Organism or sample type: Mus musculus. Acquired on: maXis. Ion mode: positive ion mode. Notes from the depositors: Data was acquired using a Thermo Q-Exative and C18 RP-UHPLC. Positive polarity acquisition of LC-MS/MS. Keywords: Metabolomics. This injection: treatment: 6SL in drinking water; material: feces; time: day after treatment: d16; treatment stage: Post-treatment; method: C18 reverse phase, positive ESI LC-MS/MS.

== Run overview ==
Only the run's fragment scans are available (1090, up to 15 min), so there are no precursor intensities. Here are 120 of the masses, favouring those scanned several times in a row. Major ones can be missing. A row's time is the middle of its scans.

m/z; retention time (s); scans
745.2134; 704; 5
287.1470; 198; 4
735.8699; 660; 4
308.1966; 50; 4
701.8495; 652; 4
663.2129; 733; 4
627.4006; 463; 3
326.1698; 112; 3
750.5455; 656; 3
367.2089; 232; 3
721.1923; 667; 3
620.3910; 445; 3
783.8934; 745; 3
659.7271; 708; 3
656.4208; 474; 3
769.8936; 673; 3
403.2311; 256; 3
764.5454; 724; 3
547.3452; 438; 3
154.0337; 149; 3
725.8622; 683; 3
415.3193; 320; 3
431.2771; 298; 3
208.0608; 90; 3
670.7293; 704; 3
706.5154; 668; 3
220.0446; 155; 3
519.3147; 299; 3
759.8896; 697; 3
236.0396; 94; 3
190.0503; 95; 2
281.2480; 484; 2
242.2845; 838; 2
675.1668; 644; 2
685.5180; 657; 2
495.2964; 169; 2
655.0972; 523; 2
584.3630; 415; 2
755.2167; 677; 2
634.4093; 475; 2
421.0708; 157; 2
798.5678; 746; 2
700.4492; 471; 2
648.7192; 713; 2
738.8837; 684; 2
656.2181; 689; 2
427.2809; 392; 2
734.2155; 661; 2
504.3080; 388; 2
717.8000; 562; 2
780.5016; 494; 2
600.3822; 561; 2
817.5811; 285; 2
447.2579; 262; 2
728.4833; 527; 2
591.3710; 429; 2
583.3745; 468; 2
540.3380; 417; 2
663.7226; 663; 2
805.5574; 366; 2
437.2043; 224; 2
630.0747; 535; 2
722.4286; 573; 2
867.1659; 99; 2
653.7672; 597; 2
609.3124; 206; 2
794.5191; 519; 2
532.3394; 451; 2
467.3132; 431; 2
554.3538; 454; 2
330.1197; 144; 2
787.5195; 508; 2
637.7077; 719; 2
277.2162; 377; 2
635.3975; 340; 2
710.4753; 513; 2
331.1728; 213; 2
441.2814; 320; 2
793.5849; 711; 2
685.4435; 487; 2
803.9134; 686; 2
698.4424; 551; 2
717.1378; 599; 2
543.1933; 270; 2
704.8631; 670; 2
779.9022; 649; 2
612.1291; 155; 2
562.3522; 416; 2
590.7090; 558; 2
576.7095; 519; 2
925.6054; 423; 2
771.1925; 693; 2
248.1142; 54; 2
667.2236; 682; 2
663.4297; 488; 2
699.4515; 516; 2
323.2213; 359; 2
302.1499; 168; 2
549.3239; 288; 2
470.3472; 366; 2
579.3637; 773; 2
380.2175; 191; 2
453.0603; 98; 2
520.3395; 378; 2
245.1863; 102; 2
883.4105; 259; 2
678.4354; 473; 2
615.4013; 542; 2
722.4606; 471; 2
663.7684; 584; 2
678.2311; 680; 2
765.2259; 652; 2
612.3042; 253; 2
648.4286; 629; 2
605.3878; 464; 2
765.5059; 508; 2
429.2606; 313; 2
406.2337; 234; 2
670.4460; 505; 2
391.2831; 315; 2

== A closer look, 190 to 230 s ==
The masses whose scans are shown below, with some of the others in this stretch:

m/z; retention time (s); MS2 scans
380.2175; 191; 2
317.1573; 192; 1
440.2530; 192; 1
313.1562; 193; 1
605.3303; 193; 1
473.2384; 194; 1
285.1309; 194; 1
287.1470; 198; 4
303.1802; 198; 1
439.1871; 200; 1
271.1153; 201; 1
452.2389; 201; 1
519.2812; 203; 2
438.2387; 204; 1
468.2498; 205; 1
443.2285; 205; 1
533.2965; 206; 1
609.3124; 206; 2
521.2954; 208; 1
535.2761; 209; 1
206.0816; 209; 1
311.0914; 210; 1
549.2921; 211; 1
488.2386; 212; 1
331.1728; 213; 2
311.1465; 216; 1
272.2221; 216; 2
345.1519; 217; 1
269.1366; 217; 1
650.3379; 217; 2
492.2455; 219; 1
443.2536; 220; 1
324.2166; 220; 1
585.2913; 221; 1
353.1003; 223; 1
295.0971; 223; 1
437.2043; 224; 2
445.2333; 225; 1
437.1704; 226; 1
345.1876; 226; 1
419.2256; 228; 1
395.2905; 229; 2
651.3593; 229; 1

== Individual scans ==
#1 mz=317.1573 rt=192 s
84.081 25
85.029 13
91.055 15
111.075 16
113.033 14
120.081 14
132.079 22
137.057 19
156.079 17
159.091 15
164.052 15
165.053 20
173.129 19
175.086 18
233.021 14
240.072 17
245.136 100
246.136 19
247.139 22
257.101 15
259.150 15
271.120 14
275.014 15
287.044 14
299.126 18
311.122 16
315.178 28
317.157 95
Fragments with one fitting formula: 159.091 C10H11N2+, 120.081 C8H10N+, 84.081 C5H10N+.

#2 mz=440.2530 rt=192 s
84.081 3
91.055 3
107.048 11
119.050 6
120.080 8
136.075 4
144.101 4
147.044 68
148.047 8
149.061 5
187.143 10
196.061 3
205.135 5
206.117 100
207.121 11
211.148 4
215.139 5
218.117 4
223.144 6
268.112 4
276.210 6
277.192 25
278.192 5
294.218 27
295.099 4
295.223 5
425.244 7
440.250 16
Ion C25H34N3O4+, likely [M+H]+ of C25H33N3O4; structure open. Class: Cinnamic acids and derivatives.
Assigned peaks: 440.250 C25H34N3O4+ precursor; 294.218 C16H28N3O2+; 277.192 C16H25N2O2+; 223.144 C12H19N2O2+; 218.117 C13H16NO2+; 215.139 C10H19N2O3+; 206.117 C12H16NO2+; 147.044 C9H7O2+; 120.080 C8H10N+; 119.050 C8H7O+; 107.048 C7H7O+
Structure candidates for C25H33N3O4 [M+H]+, most likely first: NCCCCN(CCCNC(=O)CCc1ccc(O)cc1)C(=O)C=Cc1ccc(O)cc1 (in silico), p=13%; O=C(C=Cc1ccc(O)cc1)NCCCCNCCCNC(=O)CCc1ccc(O)cc1 (in silico), p=9%; other, p=78%

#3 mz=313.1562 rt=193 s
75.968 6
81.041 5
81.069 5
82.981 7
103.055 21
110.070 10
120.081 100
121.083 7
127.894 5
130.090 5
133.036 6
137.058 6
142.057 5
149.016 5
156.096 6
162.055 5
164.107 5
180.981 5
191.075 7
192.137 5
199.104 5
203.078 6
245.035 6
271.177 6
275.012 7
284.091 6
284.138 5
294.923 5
[M+H]+ of C18H20N2O3; a weak lead is Phe-Phe, NC(Cc1ccccc1)C(=O)NC(Cc1ccccc1)C(=O)O or something close to it. A better scan would help confirm this.
Assigned peaks: 192.137 C12H18NO+; 164.107 C10H14NO+; 162.055 C9H8NO2+; 120.081 C8H10N+; 103.055 C8H7+; 81.069 C6H9+

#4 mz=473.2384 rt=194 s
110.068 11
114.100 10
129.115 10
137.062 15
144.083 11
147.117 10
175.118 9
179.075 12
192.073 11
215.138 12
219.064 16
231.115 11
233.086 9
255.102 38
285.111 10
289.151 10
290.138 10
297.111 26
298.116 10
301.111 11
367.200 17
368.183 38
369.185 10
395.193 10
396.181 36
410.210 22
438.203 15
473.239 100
Neutral losses: C6H6 to 395.193. Fragments with one fitting formula: 147.117 C11H15+.

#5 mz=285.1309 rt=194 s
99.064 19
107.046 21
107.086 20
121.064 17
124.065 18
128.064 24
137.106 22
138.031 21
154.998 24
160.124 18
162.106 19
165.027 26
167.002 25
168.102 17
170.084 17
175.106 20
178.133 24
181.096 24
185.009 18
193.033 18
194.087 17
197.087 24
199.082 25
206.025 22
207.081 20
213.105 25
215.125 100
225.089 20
No confident match or formula.

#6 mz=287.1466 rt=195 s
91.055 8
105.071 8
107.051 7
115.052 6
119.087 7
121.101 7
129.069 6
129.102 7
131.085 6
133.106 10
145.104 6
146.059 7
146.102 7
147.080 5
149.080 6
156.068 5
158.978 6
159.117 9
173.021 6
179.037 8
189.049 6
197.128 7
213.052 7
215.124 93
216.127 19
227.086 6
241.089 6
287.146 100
Ion C12H24NaO6+, likely [M+Na]+ of C12H24O6; structure open. Class: Carboxylic acids and derivatives. A better scan would help confirm this.
Assigned peaks: 287.146 C12H24NaO6+ precursor; 215.124 C9H20NaO4+ (loss of C3H4O2); 149.080 C6H13O4+; 147.080 C10H11O+; 131.085 C10H11+; 129.069 C10H9+; 121.101 C9H13+; 91.055 C7H7+
Structure candidates for C12H24O6 [M+Na]+, most likely first: 3-[2-[2-(2-propoxyethoxy)ethoxy]ethoxy]propanoic acid, CCCOCCOCCOCCOCCC(=O)O, p=21%; CC(O)COC(C)COC(C)COC(C)C(=O)O (in silico), p=4%; other, p=75%

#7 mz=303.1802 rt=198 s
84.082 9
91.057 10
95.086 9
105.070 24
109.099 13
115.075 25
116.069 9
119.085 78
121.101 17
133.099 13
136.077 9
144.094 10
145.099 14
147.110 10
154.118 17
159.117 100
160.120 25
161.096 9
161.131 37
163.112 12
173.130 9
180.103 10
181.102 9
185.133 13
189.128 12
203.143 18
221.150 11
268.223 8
Fragments with one fitting formula: 163.112 C11H15O+, 121.101 C9H13+, 115.075 C6H11O2+, 95.086 C7H11+.

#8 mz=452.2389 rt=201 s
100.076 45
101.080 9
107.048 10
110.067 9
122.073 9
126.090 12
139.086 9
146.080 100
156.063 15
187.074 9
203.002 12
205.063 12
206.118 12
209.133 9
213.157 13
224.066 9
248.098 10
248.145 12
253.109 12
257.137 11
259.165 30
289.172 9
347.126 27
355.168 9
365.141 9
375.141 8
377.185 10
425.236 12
Best ion formula, uncertain: C22H34N3O7+. A better scan would help confirm this.

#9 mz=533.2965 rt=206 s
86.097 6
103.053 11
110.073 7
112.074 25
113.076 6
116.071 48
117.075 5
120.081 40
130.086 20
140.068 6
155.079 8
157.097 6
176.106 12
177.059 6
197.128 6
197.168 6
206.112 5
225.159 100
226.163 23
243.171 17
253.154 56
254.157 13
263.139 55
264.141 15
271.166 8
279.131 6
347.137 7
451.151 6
Ion C27H41N4O7+, likely [M+H]+ of C27H40N4O7; structure open.
Assigned peaks: 271.166 C13H23N2O4+; 263.139 C14H19N2O3+; 253.154 C13H21N2O3+; 243.171 C12H23N2O3+; 225.159 C12H21N2O2+; 197.128 C10H17N2O2+; 176.106 C11H14NO+; 157.097 C7H13N2O2+; 130.086 C6H12NO2+; 120.081 C8H10N+; 116.071 C5H10NO2+; 86.097 C5H12N+

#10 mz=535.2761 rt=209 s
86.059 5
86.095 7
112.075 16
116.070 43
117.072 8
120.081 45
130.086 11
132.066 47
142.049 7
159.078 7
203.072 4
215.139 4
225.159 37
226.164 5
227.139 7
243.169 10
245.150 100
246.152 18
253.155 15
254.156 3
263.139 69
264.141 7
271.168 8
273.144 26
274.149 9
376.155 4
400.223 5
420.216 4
Ion C26H39N4O8+, likely [M+H]+ of C26H38N4O8; structure open.
Assigned peaks: 400.223 C22H30N3O4+; 273.144 C12H21N2O5+; 271.168 C18H23O2+; 263.139 C14H19N2O3+; 253.155 C13H21N2O3+; 245.150 C11H21N2O4+; 243.169 C12H23N2O3+; 227.139 C11H19N2O3+; 225.159 C12H21N2O2+; 142.049 C6H8NO3+; 132.066 C5H10NO3+; 130.086 C6H12NO2+; 120.081 C8H10N+; 116.070 C5H10NO2+; 112.075 C6H10NO+; 86.059 C4H8NO+

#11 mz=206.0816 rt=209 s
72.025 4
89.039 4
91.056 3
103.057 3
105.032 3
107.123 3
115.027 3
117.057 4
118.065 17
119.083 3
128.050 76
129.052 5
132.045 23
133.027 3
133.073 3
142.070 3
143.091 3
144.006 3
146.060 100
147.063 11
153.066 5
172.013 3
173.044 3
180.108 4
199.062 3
[M+H]+ of C11H11NO3; best candidate, uncertain: Methyl oxindole-3-acetate, COC(=O)CC1C(=O)Nc2ccccc21. Class: Indoles and derivatives.
Assigned peaks: 146.060 C9H8NO+ (loss of C2H4O2); 132.045 C8H6NO+ (loss of C3H6O2); 128.050 C9H6N+ (loss of C2H6O3); 118.065 C8H8N+ (loss of C3H4O3)
Structure candidates for C11H11NO3 [M+H]+, most likely first: Methyl oxindole-3-acetate, COC(=O)CC1C(=O)Nc2ccccc21, p=66%; 2-(4-oxo-2,3-dihydro-1H-quinolin-2-yl)acetic acid, O=C(O)CC1CC(=O)c2ccccc2N1, p=4%; other, p=30%

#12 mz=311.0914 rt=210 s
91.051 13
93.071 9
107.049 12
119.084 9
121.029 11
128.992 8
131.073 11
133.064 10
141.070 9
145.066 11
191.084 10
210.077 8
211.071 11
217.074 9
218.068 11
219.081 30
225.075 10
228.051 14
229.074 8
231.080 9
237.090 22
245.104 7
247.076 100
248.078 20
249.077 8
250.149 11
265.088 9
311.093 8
Ion C18H15O5+, likely [M+H]+ of C18H14O5; structure open.
Assigned peaks: 311.093 C18H15O5+ precursor; 247.076 C17H11O2+ (loss of CH2O2 + H2O); 237.090 C16H13O2+ (loss of C2H2O3); 231.080 C17H11O+ (loss of CH4O4); 219.081 C16H11O+ (loss of C2H4O4); 141.070 C11H9+; 133.064 C9H9O+; 107.049 C7H7O+; 93.071 C7H9+

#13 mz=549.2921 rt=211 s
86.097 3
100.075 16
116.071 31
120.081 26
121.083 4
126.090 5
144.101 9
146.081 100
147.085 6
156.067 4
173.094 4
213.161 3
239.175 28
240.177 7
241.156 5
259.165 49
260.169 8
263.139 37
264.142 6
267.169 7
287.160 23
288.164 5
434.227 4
Best ion formula, uncertain: C27H41N4O8+.
Assigned peaks: 434.227 C22H32N3O6+; 287.160 C13H23N2O5+; 267.169 C14H23N2O3+; 263.139 C14H19N2O3+; 259.165 C12H23N2O4+; 239.175 C13H23N2O2+; 146.081 C6H12NO3+; 144.101 C7H14NO2+; 126.090 C7H12NO+; 120.081 C8H10N+; 116.071 C5H10NO2+; 100.075 C5H10NO+

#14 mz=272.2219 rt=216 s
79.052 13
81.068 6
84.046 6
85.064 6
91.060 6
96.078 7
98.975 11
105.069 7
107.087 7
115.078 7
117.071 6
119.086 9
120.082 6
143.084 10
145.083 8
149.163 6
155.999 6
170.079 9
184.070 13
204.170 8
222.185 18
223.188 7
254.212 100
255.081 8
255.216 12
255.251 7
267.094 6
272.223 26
Ion formula C15H30NO3+; adduct and structure open.
Assigned peaks: 272.223 C15H30NO3+ precursor; 254.212 C15H28NO2+ (loss of H2O); 222.185 C14H24NO+; 143.084 C11H11+; 120.082 C8H10N+; 119.086 C9H11+; 105.069 C8H9+; 85.064 C5H9O+

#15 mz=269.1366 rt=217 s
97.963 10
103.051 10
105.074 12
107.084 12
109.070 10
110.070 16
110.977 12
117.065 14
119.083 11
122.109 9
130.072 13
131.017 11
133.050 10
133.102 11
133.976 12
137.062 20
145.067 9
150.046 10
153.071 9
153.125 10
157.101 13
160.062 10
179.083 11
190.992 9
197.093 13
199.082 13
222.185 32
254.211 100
Neutral losses: C6H10O5 to 107.084. Fragments with one fitting formula: 157.101 C12H13+, 117.065 C4H9N2O2+.

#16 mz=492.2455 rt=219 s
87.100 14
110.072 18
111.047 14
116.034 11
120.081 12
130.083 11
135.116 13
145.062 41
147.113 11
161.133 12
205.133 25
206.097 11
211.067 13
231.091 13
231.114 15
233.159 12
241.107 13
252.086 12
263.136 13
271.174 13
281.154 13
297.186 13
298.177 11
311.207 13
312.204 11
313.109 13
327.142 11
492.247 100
Fragments with one fitting formula: 161.133 C12H17+, 135.116 C10H15+, 120.081 C8H10N+, 116.034 C4H6NO3+.

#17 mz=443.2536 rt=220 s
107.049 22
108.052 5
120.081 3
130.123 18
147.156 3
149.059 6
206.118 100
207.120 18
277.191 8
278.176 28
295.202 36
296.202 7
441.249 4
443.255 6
Ion C25H35N2O5+, likely [M+H]+ of C25H34N2O5; structure open.
Assigned peaks: 296.202 C20H26NO+; 295.202 C16H27N2O3+; 278.176 C16H24NO3+; 277.191 C16H25N2O2+; 206.118 C12H16NO2+; 149.059 C9H9O2+; 130.123 C7H16NO+; 107.049 C7H7O+
Structure candidates for C25H34N2O5 [M+H]+, most likely first: O=C(CCc1ccc(O)cc1)NCCCN(CCCCO)C(=O)CCc1ccc(O)cc1 (in silico), p=18%; other, p=82%

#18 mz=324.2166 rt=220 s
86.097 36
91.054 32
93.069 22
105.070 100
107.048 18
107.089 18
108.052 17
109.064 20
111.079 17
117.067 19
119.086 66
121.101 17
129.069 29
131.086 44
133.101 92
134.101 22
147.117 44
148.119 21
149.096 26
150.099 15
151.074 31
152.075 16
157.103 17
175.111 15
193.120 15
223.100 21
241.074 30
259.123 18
[M+H]+ of C18H29NO4; probably JA-L-Ile, CCC=CCC1C(=O)CCC1CC(=O)NC(C(=O)O)C(C)CC or a near isomer.
Assigned peaks: 175.111 C12H15O+; 151.074 C9H11O2+; 149.096 C10H13O+; 147.117 C11H15+; 133.101 C10H13+; 131.086 C10H11+; 129.069 C10H9+; 121.101 C9H13+; 119.086 C9H11+; 109.064 C7H9O+; 105.070 C8H9+; 93.069 C7H9+; 91.054 C7H7+; 86.097 C5H12N+
Structure candidates for C18H29NO4 [M+H]+, most likely first: JA-L-Ile, CCC=CCC1C(=O)CCC1CC(=O)NC(C(=O)O)C(C)CC, p=50%; CCC=CCC1C(=O)CCC1CC(=O)NC(CC(C)C)C(=O)O, p=18%; other, p=32%

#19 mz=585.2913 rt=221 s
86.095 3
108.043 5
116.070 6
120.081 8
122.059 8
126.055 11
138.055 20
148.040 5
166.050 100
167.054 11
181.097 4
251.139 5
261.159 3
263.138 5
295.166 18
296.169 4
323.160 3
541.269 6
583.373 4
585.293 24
Fragments with one fitting formula: 138.055 C7H8NO2+, 126.055 C6H8NO2+, 120.081 C8H10N+, 116.070 C5H10NO2+.

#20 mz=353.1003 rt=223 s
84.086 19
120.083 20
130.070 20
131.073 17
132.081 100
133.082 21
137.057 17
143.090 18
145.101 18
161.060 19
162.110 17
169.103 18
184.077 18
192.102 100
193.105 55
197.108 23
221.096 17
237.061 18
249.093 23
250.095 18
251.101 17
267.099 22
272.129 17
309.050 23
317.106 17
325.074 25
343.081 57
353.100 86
Best ion formula, uncertain: C18H18NaO6+. A better scan would help confirm this. Much of the strong signal is not assigned to this ion.

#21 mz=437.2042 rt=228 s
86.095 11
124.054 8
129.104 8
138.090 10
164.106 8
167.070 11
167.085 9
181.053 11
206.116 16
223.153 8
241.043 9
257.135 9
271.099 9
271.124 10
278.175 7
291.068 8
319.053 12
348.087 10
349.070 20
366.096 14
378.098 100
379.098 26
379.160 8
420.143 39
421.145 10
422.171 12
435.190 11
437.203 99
Best ion formula, uncertain: C23H30N2NaO5+. This ion alone may not settle the call. Much of the strong signal is not assigned to this ion.

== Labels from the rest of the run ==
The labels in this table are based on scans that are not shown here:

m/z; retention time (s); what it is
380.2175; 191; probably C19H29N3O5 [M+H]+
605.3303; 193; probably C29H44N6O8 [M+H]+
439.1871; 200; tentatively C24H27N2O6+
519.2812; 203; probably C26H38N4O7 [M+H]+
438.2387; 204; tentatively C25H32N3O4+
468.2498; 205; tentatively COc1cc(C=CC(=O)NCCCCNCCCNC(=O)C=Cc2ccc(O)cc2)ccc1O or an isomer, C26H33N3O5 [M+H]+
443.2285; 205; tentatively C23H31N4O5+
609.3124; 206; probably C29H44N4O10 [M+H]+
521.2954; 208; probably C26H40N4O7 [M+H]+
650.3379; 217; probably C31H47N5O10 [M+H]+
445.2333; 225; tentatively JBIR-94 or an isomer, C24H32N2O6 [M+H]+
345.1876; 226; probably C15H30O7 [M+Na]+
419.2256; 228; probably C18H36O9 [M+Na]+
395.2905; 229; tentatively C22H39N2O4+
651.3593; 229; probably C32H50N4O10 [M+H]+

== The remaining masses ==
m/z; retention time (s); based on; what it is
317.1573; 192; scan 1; unassigned
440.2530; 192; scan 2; probably C25H33N3O4 [M+H]+
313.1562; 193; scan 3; tentatively Phe-Phe or an isomer, C18H20N2O3 [M+H]+
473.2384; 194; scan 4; unassigned
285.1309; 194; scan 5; unassigned
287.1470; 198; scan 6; probably C12H24O6 [M+Na]+
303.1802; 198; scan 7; unassigned
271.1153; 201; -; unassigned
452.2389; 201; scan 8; tentatively C22H34N3O7+
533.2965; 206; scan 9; probably C27H40N4O7 [M+H]+
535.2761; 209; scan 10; probably C26H38N4O8 [M+H]+
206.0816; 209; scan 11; tentatively Methyl oxindole-3-acetate, C11H11NO3 [M+H]+
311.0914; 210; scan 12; probably C18H14O5 [M+H]+
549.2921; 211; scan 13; tentatively C27H41N4O8+
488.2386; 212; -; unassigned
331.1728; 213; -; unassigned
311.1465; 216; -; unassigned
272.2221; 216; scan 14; C15H30NO3+
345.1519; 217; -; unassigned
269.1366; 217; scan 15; unassigned
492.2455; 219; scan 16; unassigned
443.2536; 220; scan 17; probably C25H34N2O5 [M+H]+
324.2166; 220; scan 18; likely JA-L-Ile or an isomer, C18H29NO4 [M+H]+
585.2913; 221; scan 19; unassigned
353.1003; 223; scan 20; tentatively C18H18NaO6+ (the spectrum may be mixed)
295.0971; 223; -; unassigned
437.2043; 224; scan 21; tentatively C23H30N2NaO5+ (the spectrum may be mixed)
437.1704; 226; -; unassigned